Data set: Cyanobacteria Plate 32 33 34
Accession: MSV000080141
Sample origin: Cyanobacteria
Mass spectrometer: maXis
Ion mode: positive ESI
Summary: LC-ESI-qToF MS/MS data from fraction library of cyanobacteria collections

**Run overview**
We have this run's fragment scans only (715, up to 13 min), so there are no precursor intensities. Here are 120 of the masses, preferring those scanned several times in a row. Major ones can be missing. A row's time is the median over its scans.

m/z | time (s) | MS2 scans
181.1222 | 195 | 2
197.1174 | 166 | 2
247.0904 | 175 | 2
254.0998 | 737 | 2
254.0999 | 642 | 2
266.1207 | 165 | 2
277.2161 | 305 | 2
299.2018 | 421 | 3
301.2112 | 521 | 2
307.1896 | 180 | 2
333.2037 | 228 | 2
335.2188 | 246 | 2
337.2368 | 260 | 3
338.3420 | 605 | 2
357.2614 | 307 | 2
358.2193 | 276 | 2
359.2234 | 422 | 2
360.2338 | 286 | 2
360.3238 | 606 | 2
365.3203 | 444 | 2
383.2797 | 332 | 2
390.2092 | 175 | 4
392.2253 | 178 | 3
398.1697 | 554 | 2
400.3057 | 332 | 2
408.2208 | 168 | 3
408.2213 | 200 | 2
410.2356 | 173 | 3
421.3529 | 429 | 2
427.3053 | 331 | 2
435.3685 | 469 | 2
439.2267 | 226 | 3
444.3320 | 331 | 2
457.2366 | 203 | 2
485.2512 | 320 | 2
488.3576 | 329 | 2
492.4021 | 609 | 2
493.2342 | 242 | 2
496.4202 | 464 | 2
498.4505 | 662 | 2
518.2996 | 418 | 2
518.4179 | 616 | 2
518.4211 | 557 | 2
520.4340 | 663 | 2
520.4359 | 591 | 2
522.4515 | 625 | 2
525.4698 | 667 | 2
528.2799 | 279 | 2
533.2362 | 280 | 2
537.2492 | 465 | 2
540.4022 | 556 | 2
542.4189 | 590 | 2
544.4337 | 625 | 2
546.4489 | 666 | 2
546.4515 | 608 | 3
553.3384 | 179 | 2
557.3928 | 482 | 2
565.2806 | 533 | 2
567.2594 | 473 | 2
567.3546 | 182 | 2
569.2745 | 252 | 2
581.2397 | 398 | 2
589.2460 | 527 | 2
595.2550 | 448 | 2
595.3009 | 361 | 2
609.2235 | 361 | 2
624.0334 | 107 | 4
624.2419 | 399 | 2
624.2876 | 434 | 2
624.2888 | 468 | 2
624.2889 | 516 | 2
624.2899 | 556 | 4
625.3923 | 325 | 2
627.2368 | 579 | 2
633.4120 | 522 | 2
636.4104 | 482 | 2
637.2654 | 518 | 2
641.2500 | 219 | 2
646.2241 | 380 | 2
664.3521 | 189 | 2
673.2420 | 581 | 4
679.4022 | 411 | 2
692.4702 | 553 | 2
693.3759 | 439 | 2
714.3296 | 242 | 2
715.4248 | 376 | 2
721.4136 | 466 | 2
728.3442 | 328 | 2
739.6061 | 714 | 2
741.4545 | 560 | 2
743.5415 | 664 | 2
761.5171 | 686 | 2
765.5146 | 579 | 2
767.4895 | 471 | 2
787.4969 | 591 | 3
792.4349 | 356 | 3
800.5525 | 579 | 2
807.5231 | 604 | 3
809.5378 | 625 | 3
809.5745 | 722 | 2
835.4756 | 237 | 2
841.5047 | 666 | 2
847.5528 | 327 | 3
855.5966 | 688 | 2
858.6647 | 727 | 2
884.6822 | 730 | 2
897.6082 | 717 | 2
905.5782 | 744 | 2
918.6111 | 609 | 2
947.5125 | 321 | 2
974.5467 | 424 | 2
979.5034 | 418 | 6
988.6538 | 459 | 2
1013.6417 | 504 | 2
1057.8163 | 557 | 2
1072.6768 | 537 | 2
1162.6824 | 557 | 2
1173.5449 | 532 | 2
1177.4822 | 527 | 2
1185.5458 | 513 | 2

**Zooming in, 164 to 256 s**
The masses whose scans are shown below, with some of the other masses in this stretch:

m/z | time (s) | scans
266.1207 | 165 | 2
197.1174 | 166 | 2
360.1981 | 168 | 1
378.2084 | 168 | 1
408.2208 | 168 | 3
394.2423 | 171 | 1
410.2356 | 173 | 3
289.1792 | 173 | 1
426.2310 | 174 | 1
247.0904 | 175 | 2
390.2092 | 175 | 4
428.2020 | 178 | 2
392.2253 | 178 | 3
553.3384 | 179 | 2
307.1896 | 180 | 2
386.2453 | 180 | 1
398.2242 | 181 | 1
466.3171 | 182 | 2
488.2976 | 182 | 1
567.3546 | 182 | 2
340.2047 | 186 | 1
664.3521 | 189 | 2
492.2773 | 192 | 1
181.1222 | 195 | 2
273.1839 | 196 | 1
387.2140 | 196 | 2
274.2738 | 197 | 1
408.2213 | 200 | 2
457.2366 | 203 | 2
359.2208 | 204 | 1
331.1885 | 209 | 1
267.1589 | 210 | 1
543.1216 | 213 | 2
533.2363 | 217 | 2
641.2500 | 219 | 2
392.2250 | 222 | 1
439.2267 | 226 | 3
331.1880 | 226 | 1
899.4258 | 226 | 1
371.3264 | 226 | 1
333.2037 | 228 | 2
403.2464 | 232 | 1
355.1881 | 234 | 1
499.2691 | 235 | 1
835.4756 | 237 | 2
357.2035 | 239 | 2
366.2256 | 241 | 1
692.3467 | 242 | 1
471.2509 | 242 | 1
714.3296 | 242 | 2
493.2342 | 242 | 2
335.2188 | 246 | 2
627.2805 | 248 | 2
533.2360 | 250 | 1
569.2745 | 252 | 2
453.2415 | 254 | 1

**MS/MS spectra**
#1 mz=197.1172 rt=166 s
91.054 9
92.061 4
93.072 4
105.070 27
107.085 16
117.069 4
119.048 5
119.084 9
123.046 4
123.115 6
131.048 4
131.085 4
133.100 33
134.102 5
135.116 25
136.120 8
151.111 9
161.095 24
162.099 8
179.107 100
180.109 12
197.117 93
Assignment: The ion is C11H17O3+. Confidence 1.00. Likely class: Benzofurans.
Peak formulas, by exact mass: 197.117 = precursor; 179.107 = C11H15O2+ (H2O lost); 161.095 = C11H13O+ (2 H2O lost); 151.111 = C10H15O+ (CH2O2 lost); 135.116 = C10H15+ (CH2O3 lost); 133.100 = C10H13+ (CH2O2 + H2O lost); 131.085 = C10H11+; 131.048 = C9H7O+; 117.069 = C9H9+; 107.085 = C8H11+ (C3H6O3 lost); 105.070 = C8H9+ (C3H8O3 lost); 91.054 = C7H7+

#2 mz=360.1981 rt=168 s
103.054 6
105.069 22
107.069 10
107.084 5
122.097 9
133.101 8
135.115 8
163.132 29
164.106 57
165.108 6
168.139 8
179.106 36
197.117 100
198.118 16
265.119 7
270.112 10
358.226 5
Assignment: Fragments with one fitting formula: 168.139 C10H18NO+, 163.132 C8H19O3+, 133.101 C10H13+, 122.097 C8H12N+, 105.069 C8H9+, 103.054 C8H7+. Formula candidates: C21H27FNO3+ 0.21; C12H30N3O9+ 0.10. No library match.

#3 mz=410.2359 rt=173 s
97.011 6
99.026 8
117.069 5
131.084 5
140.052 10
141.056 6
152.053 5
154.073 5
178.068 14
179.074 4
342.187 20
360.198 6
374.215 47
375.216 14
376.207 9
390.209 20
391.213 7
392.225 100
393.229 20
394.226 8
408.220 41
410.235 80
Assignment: Likely formula C22H35NO4S ([M+H]+, ion C22H36NO4S+). Confidence 0.93.
Peak formulas, by exact mass: 410.235 = precursor; 392.225 = C22H34NO3S+ (H2O lost); 374.215 = C22H32NO2S+ (2 H2O lost); 360.198 = C21H30NO2S+; 342.187 = C21H28NOS+; 178.068 = C10H12NS+; 152.053 = C8H10NS+; 140.052 = C7H10NS+; 131.084 = C10H11+; 117.069 = C9H9+; 99.026 = C5H7S+; 97.011 = C5H5S+

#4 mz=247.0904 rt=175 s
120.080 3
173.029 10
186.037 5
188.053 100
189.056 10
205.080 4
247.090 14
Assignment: Likely formula C13H14N2OS ([M+H]+, ion C13H15N2OS+). Confidence 0.98.
Possible structures for C13H14N2OS [M+H]+ (probability): 0.18 CC(=O)NC(Cc1ccccc1)c1nccs1 (in silico); 0.82 other
Peak formulas, by exact mass: 247.090 = precursor; 205.080 = C11H13N2S+ (C2H2O lost); 188.053 = C11H10NS+ (C2H5NO lost); 186.037 = C11H8NS+ (C2H7NO lost)

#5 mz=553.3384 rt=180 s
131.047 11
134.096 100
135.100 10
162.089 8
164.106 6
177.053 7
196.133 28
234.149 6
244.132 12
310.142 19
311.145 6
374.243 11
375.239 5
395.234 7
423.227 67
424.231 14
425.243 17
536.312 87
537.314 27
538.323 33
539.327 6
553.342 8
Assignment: Likely formula C31H41N3O5 ([M+NH4]+, ion C31H45N4O5+). Confidence 0.96. Likely class: Peptidomimetics.
Peak formulas, by exact mass: 553.342 = precursor; 536.312 = C31H42N3O5+ (NH3 lost); 425.243 = C25H33N2O4+; 423.227 = C25H31N2O4+; 375.239 = C20H31N4O3+; 374.243 = C21H32N3O3+; 234.149 = C14H20NO2+; 196.133 = C11H18NO2+; 164.106 = C10H14NO+; 134.096 = C9H12N+; 131.047 = C7H5N3+•

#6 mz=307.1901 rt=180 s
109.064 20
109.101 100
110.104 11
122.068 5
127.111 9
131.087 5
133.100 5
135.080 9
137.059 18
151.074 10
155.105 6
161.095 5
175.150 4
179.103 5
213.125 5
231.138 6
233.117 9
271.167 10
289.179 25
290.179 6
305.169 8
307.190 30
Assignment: The ion is C18H27O4+. Confidence 0.99.
Peak formulas, by exact mass: 307.190 = precursor; 289.179 = C18H25O3+ (H2O lost); 271.167 = C18H23O2+ (2 H2O lost); 233.117 = C14H17O3+ (C4H10O lost); 231.138 = C15H19O2+ (C3H8O2 lost); 161.095 = C11H13O+; 155.105 = C9H15O2+; 151.074 = C9H11O2+; 137.059 = C8H9O2+; 135.080 = C9H11O+; 131.087 = C10H11+; 127.111 = C8H15O+; 109.101 = C8H13+; 109.064 = C7H9O+

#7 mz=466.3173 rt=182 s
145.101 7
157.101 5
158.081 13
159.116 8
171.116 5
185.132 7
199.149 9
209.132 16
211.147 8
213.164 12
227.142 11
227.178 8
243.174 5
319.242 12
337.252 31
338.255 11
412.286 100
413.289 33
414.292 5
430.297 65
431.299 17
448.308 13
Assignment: C26H43NO6, seen as [M+H]+. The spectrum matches glycocholic acid, CC(CCC(=O)NCC(=O)O)C1CCC2C3C(O)CC4CC(O)CCC4(C)C3CC(O)C12C (MSI level 2).
Peak formulas, by exact mass: 448.308 = C26H42NO5+ (H2O lost); 430.297 = C26H40NO4+ (2 H2O lost); 412.286 = C26H38NO3+ (3 H2O lost); 337.252 = C24H33O+; 319.242 = C24H31+; 243.174 = C17H23O+; 227.178 = C17H23+; 227.142 = C16H19O+; 213.164 = C16H21+; 211.147 = C16H19+; 209.132 = C16H17+; 199.149 = C15H19+; 185.132 = C14H17+; 171.116 = C13H15+; 159.116 = C12H15+; 158.081 = C7H12NO3+ from *C(C)CCC(=O)NCC(=O)O; 157.101 = C12H13+

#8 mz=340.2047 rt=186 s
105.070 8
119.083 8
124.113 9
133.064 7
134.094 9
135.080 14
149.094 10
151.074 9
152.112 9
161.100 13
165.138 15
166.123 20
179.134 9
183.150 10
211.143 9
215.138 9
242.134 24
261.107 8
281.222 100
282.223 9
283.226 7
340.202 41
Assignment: Fragments with one fitting formula: 166.123 C10H16NO+, 165.138 C10H17N2+, 105.070 C8H9+. Formula candidates: C17H30N3O2S+ 0.09. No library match.

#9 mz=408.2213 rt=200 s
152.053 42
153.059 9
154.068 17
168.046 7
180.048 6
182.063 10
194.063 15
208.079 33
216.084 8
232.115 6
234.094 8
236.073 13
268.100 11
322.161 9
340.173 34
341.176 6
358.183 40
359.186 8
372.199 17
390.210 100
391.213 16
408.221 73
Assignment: The ion is C22H34NO4S+. Confidence 0.91.
Peak formulas, by exact mass: 408.221 = precursor; 390.210 = C22H32NO3S+ (H2O lost); 372.199 = C22H30NO2S+ (2 H2O lost); 358.183 = C21H28NO2S+; 340.173 = C21H26NOS+; 322.161 = C21H24NS+; 268.100 = C13H18NO3S+; 236.073 = C12H14NO2S+; 234.094 = C13H16NOS+; 232.115 = C14H18NS+; 216.084 = C13H14NS+; 208.079 = C11H14NOS+; 194.063 = C10H12NOS+; 182.063 = C9H12NOS+; 180.048 = C9H10NOS+; 154.068 = C8H12NS+; 152.053 = C8H10NS+

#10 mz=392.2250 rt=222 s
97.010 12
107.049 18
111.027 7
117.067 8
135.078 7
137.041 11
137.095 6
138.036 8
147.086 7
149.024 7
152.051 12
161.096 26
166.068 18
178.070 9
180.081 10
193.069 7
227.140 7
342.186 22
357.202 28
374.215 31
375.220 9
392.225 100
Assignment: Tentative composition C22H34NO3S+. A better scan would help confirm this. Confidence 0.70.
Peak formulas, by exact mass: 392.225 = precursor; 374.215 = C22H32NO2S+ (H2O lost); 342.186 = C21H28NOS+; 193.069 = C11H13OS+; 166.068 = C9H12NS+; 161.096 = C11H13O+; 149.024 = C8H5O3+; 138.036 = C7H8NS+; 137.095 = C9H13O+; 137.041 = C8H9S+; 111.027 = C6H7S+; 107.049 = C7H7O+; 97.010 = C5H5S+

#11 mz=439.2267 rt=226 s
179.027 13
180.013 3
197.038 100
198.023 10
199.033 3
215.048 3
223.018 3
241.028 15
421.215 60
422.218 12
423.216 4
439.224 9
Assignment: Losses from the precursor: H2O to 421.215. Formula candidates: C22H35N2O5S+ 0.38. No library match.

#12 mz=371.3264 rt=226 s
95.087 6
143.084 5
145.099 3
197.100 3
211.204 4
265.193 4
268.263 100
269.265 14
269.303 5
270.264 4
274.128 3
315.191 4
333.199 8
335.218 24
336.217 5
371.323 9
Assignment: Tentative composition C21H43N2O3+. A better scan would help confirm this. Confidence 0.89.
Peak formulas, by exact mass: 371.323 = precursor; 268.263 = C17H34NO+

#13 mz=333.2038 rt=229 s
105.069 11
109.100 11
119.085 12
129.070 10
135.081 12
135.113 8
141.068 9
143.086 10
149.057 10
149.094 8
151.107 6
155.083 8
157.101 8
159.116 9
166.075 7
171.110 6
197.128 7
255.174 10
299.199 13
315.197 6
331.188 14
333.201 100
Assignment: Tentative composition C18H30NaO4+. Confidence 0.63.
Peak formulas, by exact mass: 333.201 = precursor; 159.116 = C12H15+; 157.101 = C12H13+; 149.094 = C8H14NaO+; 149.057 = C7H10NaO2+; 143.086 = C11H11+; 135.081 = C9H11O+; 129.070 = C10H9+; 119.085 = C9H11+; 109.100 = C8H13+; 105.069 = C8H9+

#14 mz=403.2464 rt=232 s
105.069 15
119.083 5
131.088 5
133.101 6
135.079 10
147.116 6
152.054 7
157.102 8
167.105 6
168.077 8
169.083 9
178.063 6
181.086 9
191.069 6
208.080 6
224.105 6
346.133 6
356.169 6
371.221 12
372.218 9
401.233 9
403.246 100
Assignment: Tentative composition C24H35O5+. A better scan would help confirm this.

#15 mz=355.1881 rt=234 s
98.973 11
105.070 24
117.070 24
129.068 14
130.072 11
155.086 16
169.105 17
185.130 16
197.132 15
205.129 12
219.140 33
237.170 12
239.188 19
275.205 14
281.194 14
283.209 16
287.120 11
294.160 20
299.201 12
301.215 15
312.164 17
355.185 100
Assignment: The ion is C20H28NaO4+.

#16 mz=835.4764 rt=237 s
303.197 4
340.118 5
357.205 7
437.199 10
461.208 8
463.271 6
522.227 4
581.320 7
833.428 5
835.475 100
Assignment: Likely formula C43H68N6O7S ([M+Na]+, ion C43H68N6NaO7S+). Another ion of the same compound would help confirm this. Confidence 0.79.

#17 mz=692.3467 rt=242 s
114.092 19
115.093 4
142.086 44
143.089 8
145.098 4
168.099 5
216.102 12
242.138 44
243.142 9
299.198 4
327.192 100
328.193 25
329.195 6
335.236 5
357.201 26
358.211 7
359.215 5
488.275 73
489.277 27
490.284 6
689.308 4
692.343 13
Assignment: Likely formula C37H49N5O6S ([M+H]+, ion C37H50N5O6S+). Another ion of the same compound would help confirm this. Confidence 0.72.
Peak formulas, by exact mass: 692.343 = precursor; 327.192 = C16H27N2O5+; 299.198 = C15H27N2O4+; 216.102 = C13H14NO2+; 168.099 = C4H14N3O4+; 145.098 = C6H13N2O2+; 142.086 = C7H12NO2+; 114.092 = C6H12NO+

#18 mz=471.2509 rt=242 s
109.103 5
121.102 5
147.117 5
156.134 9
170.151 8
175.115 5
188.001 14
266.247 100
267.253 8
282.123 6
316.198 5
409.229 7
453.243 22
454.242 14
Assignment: Fragments with one fitting formula: 147.117 C11H15+, 121.102 C9H13+. Formula candidates: C23H39N2O6S+ 0.24. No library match.

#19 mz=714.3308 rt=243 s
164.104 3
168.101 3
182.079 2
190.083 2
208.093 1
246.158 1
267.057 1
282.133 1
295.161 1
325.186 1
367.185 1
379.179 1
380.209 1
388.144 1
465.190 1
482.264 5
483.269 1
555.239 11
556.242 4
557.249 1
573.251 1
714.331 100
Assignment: Appears at about the same time as scan 17, and the two masses fit one molecule, C37H49N5O6S, as [M+H]+ there and [M+Na]+ here. The ion is then C37H49N5NaO6S+.
Peak formulas, by exact mass: 714.331 = precursor; 246.158 = C12H21N3NaO+; 190.083 = C9H13NNaO2+; 182.079 = C7H13NNaO3+; 164.104 = C8H15NNaO+

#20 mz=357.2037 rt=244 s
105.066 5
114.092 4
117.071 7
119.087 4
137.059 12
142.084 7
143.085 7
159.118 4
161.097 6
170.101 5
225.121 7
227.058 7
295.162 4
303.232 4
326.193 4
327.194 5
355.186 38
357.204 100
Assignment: Tentative composition C20H30NaO4+.

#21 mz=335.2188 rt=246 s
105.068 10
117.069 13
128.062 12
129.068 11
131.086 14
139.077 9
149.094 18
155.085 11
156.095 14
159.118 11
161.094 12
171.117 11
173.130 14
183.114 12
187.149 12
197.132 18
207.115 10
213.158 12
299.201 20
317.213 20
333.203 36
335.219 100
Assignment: Tentative composition C18H32NaO4+. A better scan would help confirm this.

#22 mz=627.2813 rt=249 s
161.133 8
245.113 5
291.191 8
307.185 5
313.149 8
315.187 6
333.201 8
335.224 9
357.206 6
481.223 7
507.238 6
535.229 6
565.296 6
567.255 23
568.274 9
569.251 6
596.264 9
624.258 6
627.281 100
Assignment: Losses from the precursor: C6H10O4 to 481.223. Fragments with one fitting formula: 161.133 C12H17+. Formula: undetermined. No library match.

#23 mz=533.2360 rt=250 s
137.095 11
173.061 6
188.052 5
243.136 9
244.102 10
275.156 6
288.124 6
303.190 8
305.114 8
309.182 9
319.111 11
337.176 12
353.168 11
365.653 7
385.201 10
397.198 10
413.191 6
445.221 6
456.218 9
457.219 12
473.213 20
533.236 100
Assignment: Tentative composition C26H38NaO10+. Confidence 0.73.
Possible structures for C26H38O10 [M+Na]+ (probability): 0.14 C=C1C(O)CC(OC(C)=O)C2(C)C(OC(C)=O)C(O)C3=C(C)C(O)CC3(C(C)(C)O)C(OC(C)=O)C12; 0.86 other
Peak formulas, by exact mass: 533.236 = precursor; 473.213 = C24H34NaO8+ (C2H4O2 lost); 413.191 = C22H30NaO6+; 397.198 = C22H30NaO5+; 337.176 = C20H26NaO3+; 309.182 = C19H26NaO2+; 243.136 = C14H20NaO2+; 173.061 = C11H9O2+; 137.095 = C9H13O+

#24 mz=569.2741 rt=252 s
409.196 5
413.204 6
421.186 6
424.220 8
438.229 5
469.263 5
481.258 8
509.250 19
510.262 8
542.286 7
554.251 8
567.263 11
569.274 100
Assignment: Tentative composition C33H37N4O5+. A better scan would help confirm this. Confidence 0.75.
Possible structures for C33H36N4O5 [M+H]+ (probability): 0.10 C=Cc1c2[nH]c(c1C)C=C1NC(Cc3[nH]c(c(CCC(=O)O)c3C)C=c3[nH]c(c(C)c3CCC(=O)O)=C2)C(C)=C1C=O; 0.90 other
Peak formulas, by exact mass: 569.274 = precursor; 554.251 = C32H34N4O5+•; 481.258 = C30H33N4O2+ (C3H4O3 lost); 469.263 = C31H35NO3+•; 438.229 = C26H32NO5+; 424.220 = C24H30N3O4+; 421.186 = C23H25N4O4+; 413.204 = C30H25N2+

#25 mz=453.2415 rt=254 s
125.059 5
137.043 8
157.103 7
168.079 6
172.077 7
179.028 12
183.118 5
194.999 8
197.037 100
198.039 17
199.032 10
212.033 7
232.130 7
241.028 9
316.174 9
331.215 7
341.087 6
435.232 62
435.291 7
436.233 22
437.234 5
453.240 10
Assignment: Losses from the precursor: H2O to 435.232. Formula candidates: C23H37N2O5S+ 0.28. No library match.

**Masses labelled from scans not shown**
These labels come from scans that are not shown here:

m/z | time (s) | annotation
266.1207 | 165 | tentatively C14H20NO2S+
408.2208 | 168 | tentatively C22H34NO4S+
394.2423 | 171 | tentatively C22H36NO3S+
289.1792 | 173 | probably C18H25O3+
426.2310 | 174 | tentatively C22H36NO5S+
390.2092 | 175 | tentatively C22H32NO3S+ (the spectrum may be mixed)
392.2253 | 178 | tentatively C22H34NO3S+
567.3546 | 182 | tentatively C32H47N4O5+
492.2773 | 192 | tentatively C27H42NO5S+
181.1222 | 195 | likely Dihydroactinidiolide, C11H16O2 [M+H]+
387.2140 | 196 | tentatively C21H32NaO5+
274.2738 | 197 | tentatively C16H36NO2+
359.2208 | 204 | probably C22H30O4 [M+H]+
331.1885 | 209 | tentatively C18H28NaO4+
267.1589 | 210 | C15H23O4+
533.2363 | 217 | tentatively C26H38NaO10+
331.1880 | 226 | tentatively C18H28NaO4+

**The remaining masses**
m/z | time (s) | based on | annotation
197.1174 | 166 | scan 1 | C11H17O3+
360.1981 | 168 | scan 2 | not assigned
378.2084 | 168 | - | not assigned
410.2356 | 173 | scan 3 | probably C22H35NO4S [M+H]+
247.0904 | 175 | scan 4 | probably C13H14N2OS [M+H]+
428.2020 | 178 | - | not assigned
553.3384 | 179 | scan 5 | probably C31H41N3O5 [M+NH4]+
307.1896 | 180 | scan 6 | C18H27O4+
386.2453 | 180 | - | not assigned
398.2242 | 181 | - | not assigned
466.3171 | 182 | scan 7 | putatively glycocholic acid, C26H43NO6 [M+H]+
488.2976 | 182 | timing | probably [M+Na]+ of the molecule that gives 466.3171 (putatively glycocholic acid)
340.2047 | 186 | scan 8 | not assigned
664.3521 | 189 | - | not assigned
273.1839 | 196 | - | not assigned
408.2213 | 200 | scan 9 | C22H34NO4S+
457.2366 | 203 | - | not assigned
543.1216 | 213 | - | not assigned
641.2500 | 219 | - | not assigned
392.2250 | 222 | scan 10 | tentatively C22H34NO3S+
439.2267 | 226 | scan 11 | not assigned
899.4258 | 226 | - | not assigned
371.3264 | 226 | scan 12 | tentatively C21H43N2O3+
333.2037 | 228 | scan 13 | tentatively C18H30NaO4+
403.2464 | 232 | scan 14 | tentatively C24H35O5+
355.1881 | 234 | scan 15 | probably C20H28NaO4+
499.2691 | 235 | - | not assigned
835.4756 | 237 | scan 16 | probably C43H68N6O7S [M+Na]+
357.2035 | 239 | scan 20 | tentatively C20H30NaO4+
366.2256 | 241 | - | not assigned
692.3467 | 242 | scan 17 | probably C37H49N5O6S [M+H]+
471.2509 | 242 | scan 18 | not assigned
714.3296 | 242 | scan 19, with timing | probably [M+Na]+ of the molecule that gives 692.3467 (C37H49N5O6S)
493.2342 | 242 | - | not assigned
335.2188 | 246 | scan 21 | tentatively C18H32NaO4+
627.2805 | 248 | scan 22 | not assigned
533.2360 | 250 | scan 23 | tentatively C26H38NaO10+
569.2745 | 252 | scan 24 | tentatively C33H37N4O5+
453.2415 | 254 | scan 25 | not assigned

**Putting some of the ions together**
- At 182 s, 2 masses probably come from one molecule, putatively glycocholic acid (C26H43NO6): 466.3171 [M+H]+ and 488.2976 [M+Na]+.
- At 242 s, 2 masses probably come from one molecule, C37H49N5O6S: 692.3467 [M+H]+ and 714.3296 [M+Na]+.